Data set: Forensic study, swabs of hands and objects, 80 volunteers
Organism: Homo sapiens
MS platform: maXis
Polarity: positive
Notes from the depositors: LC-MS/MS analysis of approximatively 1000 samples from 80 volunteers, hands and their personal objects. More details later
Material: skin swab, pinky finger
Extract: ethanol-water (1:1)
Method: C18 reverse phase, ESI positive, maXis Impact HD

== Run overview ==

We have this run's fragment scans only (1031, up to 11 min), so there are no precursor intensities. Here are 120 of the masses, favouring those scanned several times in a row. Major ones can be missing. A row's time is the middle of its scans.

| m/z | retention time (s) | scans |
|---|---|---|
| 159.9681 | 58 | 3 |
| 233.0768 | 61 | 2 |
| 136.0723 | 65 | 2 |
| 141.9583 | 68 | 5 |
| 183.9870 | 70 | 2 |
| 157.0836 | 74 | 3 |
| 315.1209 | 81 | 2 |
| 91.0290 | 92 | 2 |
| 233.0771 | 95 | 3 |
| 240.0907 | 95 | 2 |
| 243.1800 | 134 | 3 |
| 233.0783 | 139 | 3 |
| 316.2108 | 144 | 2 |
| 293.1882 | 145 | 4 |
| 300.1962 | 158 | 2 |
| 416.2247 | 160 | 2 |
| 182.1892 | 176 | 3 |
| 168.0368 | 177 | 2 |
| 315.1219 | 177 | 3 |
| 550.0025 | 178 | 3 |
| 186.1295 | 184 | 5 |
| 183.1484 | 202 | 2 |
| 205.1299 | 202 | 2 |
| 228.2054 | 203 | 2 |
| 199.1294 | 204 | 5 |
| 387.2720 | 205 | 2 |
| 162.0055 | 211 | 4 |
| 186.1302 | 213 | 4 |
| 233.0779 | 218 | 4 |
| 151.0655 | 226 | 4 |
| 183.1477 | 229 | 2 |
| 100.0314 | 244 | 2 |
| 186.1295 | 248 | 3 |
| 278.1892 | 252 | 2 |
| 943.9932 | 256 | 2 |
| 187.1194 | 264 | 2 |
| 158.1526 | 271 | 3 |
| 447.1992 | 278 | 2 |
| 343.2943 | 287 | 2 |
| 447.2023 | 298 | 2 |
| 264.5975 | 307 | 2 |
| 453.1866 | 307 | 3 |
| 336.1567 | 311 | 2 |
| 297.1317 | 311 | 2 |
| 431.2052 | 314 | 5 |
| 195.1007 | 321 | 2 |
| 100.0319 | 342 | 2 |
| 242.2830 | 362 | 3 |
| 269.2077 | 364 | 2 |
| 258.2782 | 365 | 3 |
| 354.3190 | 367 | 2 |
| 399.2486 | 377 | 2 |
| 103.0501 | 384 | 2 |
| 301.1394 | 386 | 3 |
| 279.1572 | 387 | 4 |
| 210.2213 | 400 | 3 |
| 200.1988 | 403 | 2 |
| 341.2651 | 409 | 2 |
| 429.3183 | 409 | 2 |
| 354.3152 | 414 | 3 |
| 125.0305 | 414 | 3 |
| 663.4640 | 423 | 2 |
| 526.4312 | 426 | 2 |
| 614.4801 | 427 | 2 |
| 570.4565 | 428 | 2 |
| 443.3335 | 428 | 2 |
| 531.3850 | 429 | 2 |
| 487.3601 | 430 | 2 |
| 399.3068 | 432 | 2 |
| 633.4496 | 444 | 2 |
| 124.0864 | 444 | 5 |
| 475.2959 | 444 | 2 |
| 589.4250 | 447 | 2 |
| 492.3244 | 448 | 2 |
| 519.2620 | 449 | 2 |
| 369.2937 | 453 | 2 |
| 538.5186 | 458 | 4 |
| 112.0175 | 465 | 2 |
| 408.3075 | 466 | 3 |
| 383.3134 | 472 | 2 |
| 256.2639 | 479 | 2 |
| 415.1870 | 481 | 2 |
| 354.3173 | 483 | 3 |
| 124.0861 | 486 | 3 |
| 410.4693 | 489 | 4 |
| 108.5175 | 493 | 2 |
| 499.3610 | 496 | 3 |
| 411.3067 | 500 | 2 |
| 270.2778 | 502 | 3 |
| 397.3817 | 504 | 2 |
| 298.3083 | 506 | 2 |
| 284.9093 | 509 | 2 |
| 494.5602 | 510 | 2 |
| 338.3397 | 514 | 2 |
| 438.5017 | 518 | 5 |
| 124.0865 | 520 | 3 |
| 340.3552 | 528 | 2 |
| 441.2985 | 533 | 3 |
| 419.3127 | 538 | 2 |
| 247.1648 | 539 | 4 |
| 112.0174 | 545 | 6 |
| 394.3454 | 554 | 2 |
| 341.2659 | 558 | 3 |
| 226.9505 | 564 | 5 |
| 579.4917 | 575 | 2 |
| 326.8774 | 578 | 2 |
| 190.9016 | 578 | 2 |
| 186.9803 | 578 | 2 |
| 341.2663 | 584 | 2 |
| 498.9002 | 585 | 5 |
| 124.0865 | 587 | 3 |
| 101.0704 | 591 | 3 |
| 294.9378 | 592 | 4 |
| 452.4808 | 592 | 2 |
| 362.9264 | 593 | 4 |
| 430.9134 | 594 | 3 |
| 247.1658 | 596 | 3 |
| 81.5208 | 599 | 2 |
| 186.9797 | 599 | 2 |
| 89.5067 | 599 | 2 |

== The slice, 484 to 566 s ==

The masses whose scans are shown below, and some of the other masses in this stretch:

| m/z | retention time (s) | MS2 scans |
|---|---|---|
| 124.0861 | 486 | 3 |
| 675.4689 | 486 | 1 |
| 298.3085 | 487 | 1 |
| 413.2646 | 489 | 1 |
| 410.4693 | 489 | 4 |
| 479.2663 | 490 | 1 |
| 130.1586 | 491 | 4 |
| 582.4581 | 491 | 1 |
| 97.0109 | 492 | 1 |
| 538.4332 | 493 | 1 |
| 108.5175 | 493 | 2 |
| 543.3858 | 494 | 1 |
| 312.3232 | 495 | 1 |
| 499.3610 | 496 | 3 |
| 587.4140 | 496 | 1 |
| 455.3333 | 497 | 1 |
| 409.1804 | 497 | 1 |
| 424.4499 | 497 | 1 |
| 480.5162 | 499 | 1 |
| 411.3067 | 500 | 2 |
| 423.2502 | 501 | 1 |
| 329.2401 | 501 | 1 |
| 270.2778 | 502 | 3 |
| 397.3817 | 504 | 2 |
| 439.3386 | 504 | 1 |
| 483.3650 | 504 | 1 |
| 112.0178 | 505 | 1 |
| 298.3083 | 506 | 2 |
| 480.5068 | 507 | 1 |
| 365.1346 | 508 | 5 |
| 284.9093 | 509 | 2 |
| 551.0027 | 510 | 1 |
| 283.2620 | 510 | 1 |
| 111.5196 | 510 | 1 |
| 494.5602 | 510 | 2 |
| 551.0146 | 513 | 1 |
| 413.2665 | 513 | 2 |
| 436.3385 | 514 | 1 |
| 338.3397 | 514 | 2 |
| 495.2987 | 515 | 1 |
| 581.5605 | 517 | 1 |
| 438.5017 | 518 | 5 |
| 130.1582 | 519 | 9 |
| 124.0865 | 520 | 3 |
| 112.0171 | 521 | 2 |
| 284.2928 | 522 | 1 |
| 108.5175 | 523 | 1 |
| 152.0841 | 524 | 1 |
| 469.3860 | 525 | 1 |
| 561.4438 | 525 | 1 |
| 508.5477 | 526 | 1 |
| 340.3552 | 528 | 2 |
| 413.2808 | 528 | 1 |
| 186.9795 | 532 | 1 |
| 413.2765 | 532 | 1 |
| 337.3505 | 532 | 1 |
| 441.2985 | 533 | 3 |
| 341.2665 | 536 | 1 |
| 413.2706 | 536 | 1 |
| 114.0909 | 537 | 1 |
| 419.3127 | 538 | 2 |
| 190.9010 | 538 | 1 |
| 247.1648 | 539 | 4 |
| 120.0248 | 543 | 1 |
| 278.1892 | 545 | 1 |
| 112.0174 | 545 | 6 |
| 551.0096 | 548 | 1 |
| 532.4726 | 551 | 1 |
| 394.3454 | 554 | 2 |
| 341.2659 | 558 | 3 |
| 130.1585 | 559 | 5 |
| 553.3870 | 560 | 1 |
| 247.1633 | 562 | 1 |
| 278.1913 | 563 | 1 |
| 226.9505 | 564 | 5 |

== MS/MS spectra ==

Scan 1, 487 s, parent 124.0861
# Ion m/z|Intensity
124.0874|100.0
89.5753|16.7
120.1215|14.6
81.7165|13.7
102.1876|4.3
Tentative composition C6H10N3+. This scan alone may not settle the call.

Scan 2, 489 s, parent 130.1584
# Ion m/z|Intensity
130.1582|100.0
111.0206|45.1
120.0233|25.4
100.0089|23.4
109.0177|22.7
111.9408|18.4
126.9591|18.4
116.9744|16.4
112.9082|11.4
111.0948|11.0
Tentative composition C8H20N+. Much of the strong signal is not assigned to this ion.

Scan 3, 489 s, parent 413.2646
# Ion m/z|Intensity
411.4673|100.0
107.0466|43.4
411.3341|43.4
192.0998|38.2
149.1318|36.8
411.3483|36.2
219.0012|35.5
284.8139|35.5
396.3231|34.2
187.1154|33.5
Small ions: 149.1318 C11H17+. No formula scored well. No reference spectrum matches.

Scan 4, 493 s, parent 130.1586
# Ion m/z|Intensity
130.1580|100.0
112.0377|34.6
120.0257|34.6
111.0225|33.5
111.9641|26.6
Tentative composition C8H20N+.

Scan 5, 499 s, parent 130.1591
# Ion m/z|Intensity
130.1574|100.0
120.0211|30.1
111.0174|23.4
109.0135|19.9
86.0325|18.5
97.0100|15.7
Tentative composition C8H20N+. This scan alone may not settle the call.

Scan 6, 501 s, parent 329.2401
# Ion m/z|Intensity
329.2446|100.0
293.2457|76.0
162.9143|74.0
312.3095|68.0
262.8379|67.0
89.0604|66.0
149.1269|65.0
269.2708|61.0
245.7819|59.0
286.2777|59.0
Small ions: 149.1269 C6H17N2O2+, 89.0604 C4H9O2+. Commonly read as 89.0604 (polyethylene glycol unit), though other structures fit. No formula scored well. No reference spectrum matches.

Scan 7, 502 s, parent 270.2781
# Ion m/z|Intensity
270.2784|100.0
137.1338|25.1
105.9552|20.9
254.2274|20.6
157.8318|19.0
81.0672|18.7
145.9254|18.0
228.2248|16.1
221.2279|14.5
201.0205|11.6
Tentative composition C17H36NO+.

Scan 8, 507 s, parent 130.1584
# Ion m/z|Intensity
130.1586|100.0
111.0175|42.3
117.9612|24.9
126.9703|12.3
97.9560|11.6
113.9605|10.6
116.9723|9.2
Tentative composition C8H20N+.

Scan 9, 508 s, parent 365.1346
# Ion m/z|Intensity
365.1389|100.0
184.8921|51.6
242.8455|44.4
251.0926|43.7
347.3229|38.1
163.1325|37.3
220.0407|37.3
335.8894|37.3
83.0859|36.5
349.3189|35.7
Small ions: 163.1325 C8H19O3+, 83.0859 C6H11+. No formula scored well. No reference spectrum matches.

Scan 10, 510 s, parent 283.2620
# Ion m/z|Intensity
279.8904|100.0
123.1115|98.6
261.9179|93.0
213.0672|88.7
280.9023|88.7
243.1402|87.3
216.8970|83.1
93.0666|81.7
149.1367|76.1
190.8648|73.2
Tentative composition C18H35O2+. Much of the strong signal is not assigned to this ion.

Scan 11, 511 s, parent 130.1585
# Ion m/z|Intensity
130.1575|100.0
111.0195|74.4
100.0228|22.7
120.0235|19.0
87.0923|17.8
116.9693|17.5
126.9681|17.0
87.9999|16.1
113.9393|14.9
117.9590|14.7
Tentative composition C8H20N+. Much of the strong signal is not assigned to this ion.

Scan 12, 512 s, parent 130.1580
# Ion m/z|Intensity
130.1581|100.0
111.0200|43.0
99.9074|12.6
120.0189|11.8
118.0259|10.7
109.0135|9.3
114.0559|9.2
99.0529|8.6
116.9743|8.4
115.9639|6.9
Tentative composition C8H20N+. This scan alone may not settle the call.

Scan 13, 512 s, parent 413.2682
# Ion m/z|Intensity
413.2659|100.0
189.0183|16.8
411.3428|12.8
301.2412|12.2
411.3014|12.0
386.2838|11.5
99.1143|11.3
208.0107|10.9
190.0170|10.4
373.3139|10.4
Tentative composition C24H38NaO4+. This scan alone may not settle the call.

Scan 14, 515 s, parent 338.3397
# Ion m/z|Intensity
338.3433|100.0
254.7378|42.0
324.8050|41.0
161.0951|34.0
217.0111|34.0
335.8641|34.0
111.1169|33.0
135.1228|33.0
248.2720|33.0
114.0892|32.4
Composition C22H44NO+; not identified further. This scan alone may not settle the call.

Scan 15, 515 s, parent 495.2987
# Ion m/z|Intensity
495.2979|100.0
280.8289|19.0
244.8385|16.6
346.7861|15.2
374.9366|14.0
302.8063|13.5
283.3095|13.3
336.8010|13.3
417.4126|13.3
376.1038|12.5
Tentative composition C33H39N2O2+. Much of the strong signal is not assigned to this ion.

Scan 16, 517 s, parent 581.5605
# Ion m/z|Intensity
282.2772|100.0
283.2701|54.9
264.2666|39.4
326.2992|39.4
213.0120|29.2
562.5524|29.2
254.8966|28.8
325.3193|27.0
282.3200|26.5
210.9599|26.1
Tentatively the lipid Cer 36:2;O2 (C36H69NO3, [M+NH4]+). Much of the strong signal is not assigned to this ion.

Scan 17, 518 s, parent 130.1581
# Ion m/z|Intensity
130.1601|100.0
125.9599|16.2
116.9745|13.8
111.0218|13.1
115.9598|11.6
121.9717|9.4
Tentative composition C8H20N+. This scan alone may not settle the call.

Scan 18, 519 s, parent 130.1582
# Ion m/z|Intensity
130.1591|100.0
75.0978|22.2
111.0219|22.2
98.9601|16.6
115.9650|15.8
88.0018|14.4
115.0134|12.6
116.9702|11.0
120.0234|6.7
Tentative composition C8H20N+.

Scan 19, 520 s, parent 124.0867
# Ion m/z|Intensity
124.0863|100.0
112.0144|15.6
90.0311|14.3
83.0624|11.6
Tentative composition C6H10N3+.

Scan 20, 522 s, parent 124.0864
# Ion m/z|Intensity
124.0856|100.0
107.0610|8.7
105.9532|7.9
Ion C6H10N3+, likely [M+H]+ of C6H9N3; structure open. This scan alone may not settle the call.
Peak assignments: m/z 124.0856 precursor; m/z 107.0610 C6H7N2+ (NH3 lost)
Structure candidates for C6H9N3 [M+H]+, most likely first: benzene-1,2,4-triamine, Nc1ccc(N)c(N)c1 0.21; benzene-1,3,5-triamine, Nc1cc(N)cc(N)c1 0.16; 1,2,3,4-tetrahydrocyclopenta[c]pyrazol-4-amine, NC1C=CC2=C1CNN2 0.03; other 0.60

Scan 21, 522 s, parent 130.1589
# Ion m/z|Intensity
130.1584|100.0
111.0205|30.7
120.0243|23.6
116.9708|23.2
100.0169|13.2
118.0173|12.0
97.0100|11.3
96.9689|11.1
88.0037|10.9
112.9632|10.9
Tentative composition C8H20N+. Much of the strong signal is not assigned to this ion.

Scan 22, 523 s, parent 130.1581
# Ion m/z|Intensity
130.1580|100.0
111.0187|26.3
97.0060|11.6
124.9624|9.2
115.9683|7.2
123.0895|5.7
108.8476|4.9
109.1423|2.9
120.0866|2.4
Tentative composition C8H20N+.

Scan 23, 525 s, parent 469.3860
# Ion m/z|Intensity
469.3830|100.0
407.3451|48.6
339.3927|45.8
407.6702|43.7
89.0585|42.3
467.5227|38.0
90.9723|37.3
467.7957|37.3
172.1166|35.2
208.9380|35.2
Tentative composition C26H54NaO5+. Another ion of the same compound would help confirm this. Much of the strong signal is not assigned to this ion.

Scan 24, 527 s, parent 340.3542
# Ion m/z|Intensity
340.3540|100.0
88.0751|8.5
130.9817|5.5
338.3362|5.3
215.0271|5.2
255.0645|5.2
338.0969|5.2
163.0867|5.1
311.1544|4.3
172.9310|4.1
Tentative composition C22H46NO+. This scan alone may not settle the call.

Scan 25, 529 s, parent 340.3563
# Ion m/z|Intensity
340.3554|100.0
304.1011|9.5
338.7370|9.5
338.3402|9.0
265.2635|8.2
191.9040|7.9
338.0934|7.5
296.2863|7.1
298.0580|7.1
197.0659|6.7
Tentative composition C22H46NO+. This scan alone may not settle the call.

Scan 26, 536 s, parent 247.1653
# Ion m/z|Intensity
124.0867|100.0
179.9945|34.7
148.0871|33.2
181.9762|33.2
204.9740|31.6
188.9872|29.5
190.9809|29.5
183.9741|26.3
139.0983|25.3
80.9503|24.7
Tentative composition C12H19N6+. The call may need more than this one scan. Much of the strong signal is not assigned to this ion.

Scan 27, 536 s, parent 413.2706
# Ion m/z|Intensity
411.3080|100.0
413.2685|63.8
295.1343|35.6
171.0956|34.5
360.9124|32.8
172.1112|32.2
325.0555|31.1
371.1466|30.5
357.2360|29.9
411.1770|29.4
Small ions: 172.1112 C12H14N+. No formula scored well. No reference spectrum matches.

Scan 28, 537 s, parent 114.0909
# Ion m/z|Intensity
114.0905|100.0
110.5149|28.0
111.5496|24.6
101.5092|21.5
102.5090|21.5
Tentative composition C6H12NO+. This scan alone may not settle the call.

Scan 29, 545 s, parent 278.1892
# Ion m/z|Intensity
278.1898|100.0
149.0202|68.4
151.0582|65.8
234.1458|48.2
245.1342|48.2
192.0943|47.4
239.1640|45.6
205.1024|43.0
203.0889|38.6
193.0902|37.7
Tentative composition C20H24N+. This scan alone may not settle the call. Much of the strong signal is not assigned to this ion.

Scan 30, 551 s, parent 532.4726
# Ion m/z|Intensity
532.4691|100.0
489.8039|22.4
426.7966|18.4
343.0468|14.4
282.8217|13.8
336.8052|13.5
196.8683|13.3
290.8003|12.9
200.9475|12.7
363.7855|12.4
Tentative composition C32H63NNaO3+. Another ion of the same compound would help confirm this. Much of the strong signal is not assigned to this ion.

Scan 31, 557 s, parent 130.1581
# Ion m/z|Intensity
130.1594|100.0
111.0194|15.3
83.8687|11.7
Tentative composition C8H20N+. This scan alone may not settle the call.

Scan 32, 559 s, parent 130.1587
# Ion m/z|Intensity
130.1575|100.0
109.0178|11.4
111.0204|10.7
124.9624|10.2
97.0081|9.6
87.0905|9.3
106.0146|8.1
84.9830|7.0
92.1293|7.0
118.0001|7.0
Tentative composition C8H20N+.

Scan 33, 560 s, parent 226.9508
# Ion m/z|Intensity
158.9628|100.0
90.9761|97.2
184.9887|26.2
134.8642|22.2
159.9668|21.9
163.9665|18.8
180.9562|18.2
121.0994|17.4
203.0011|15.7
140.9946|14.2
Likely salt cluster ion. This scan alone may not settle the call.

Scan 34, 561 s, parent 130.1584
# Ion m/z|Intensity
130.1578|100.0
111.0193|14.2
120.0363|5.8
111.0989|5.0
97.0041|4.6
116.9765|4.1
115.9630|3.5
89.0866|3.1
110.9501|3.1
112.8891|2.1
Tentative composition C8H20N+.

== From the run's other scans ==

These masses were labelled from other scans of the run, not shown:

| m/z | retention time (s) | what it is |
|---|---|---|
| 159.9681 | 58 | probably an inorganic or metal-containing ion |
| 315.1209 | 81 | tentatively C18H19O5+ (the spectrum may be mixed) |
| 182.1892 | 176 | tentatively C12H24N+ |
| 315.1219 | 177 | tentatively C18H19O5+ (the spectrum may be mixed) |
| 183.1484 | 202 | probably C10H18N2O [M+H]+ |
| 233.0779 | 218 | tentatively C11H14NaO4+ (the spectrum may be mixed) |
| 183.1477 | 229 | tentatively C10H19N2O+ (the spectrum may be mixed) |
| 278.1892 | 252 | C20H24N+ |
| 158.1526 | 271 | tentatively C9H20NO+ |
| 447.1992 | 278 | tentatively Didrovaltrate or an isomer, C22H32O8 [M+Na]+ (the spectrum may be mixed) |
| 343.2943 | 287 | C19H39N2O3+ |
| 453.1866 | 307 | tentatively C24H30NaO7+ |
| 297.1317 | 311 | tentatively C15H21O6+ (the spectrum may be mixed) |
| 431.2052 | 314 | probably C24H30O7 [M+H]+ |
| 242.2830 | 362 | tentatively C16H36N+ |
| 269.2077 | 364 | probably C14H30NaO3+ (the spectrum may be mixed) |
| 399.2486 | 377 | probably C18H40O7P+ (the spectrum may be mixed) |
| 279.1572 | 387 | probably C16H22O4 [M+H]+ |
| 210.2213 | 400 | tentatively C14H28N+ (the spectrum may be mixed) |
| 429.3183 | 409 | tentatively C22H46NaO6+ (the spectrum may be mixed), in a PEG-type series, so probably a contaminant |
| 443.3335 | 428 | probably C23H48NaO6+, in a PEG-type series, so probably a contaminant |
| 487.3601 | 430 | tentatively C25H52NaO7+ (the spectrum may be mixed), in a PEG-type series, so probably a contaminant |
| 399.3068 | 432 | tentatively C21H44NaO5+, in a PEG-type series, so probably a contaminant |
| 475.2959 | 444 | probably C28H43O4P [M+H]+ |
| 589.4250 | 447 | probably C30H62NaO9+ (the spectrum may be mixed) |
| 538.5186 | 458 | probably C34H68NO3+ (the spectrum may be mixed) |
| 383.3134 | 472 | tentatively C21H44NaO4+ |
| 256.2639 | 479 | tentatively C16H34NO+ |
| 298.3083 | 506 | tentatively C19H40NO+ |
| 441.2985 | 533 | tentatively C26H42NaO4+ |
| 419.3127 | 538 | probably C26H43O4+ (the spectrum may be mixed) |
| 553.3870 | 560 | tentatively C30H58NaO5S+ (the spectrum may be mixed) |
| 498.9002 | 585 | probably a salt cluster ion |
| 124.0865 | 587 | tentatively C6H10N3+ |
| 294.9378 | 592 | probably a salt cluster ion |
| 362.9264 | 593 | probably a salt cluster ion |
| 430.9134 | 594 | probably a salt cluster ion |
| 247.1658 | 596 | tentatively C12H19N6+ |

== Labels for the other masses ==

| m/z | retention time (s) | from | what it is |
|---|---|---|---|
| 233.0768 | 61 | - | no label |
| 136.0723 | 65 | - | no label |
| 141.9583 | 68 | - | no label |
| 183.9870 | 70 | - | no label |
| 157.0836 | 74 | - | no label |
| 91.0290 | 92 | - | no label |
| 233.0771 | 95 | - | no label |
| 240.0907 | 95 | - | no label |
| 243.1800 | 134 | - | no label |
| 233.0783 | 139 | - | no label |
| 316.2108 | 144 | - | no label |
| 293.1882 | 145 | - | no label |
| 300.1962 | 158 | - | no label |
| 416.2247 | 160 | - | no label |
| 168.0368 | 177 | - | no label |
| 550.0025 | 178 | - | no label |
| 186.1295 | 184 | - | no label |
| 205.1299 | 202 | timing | probably [M+Na]+ of the molecule that gives 183.1484 (C10H18N2O) |
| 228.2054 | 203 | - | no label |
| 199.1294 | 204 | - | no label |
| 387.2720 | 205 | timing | probably [2M+Na]+ of the molecule that gives 183.1484 (C10H18N2O) |
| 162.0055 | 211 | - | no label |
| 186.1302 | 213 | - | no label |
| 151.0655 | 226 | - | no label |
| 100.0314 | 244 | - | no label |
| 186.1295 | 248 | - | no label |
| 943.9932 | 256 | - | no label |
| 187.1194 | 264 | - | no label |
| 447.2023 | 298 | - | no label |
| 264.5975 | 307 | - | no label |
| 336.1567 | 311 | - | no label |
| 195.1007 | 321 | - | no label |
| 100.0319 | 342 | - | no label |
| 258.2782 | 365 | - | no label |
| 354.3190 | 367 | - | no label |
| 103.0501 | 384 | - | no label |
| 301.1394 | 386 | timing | probably [M+Na]+ of the molecule that gives 279.1572 (C16H22O4) |
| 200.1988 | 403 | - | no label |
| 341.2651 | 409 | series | probably an ethoxylated polymer, in a series with steps of C2H4O |
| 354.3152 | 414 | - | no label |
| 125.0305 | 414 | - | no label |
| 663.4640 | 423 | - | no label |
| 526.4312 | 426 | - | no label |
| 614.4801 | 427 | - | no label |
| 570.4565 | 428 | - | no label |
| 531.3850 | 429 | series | probably an ethoxylated polymer, in a series with steps of C2H4O |
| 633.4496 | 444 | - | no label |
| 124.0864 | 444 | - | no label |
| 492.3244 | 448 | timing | probably [M+NH4]+ of the molecule that gives 475.2959 (C28H43O4P) |
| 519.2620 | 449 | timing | probably [M+2Na-H]+ of the molecule that gives 475.2959 (C28H43O4P) |
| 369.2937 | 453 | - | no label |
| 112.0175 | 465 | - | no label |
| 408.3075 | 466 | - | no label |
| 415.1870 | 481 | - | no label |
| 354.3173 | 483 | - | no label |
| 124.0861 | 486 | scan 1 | tentatively C6H10N3+ |
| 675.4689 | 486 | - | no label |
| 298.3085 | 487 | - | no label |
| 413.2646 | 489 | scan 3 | no label |
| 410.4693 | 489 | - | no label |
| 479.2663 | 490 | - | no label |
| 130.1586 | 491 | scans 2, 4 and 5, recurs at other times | tentatively C8H20N+ (the spectrum may be mixed) (perhaps background, or a peak's tail) |
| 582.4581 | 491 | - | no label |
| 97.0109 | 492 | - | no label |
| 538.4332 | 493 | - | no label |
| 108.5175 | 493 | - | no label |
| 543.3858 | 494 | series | probably an ethoxylated polymer, in a series with steps of C2H4O |
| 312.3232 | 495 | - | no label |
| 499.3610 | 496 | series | probably an ethoxylated polymer, in a series with steps of C2H4O |
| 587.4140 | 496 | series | probably an ethoxylated polymer, in a series with steps of C2H4O |
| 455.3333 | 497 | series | probably an ethoxylated polymer, in a series with steps of C2H4O |
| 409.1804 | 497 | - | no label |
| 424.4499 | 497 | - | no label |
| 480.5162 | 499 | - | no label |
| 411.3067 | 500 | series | probably an ethoxylated polymer, in a series with steps of C2H4O |
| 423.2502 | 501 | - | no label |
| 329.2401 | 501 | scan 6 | no label |
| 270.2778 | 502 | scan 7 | tentatively C17H36NO+ |
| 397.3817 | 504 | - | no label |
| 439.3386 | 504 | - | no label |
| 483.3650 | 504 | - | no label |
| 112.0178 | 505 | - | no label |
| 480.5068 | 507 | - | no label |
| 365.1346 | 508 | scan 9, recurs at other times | no label (perhaps background, or a peak's tail) |
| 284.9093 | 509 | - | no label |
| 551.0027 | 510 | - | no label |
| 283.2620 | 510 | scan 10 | tentatively C18H35O2+ (the spectrum may be mixed) |
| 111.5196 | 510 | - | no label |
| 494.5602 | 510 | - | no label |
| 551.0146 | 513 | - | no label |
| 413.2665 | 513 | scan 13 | tentatively C24H38NaO4+ |
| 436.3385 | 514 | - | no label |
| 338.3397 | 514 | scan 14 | probably C22H44NO+ |
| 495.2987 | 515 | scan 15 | tentatively C33H39N2O2+ (the spectrum may be mixed) |
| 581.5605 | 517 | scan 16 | tentatively Cer 36:2;O2, C36H69NO3 [M+NH4]+ (the spectrum may be mixed) |
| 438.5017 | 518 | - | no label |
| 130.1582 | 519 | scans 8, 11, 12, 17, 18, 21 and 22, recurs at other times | tentatively C8H20N+ (perhaps background, or a peak's tail) |
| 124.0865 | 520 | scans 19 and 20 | probably C6H9N3 [M+H]+ |
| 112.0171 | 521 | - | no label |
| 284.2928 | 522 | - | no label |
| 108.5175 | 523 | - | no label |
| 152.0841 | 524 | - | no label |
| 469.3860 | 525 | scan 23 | tentatively C26H54NaO5+ (the spectrum may be mixed) |
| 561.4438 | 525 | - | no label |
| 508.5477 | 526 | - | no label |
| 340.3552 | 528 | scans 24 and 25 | tentatively C22H46NO+ |
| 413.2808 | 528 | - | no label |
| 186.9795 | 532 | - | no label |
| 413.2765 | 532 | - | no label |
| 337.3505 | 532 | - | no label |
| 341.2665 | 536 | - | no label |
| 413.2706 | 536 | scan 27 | no label |
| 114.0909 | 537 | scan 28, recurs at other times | tentatively C6H12NO+ (perhaps background, or a peak's tail) |
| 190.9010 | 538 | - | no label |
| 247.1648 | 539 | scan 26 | tentatively C12H19N6+ (the spectrum may be mixed) |
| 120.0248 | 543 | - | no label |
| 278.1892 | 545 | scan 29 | tentatively C20H24N+ (the spectrum may be mixed) |
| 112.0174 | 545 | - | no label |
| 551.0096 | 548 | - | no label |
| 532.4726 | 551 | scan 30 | tentatively C32H63NNaO3+ (the spectrum may be mixed) |
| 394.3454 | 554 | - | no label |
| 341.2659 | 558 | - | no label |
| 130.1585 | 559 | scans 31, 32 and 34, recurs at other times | tentatively C8H20N+ (perhaps background, or a peak's tail) |
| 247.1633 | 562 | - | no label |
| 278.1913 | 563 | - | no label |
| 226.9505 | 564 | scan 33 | probably a salt cluster ion |
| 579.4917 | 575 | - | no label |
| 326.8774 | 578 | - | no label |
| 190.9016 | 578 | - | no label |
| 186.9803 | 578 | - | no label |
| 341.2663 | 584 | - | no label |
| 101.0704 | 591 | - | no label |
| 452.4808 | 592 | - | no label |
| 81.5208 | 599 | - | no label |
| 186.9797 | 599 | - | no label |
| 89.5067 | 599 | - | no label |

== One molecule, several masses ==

- At 202 s, 3 masses probably come from one molecule, C10H18N2O: 183.1484 [M+H]+, 205.1299 [M+Na]+ and 387.2720 [2M+Na]+.
- At 387 s, 2 masses probably come from one molecule, C16H22O4: 279.1572 [M+H]+ and 301.1394 [M+Na]+.
- At 444 s, 3 masses probably come from one molecule, C28H43O4P: 475.2959 [M+H]+, 492.3244 [M+NH4]+ and 519.2620 [M+2Na-H]+.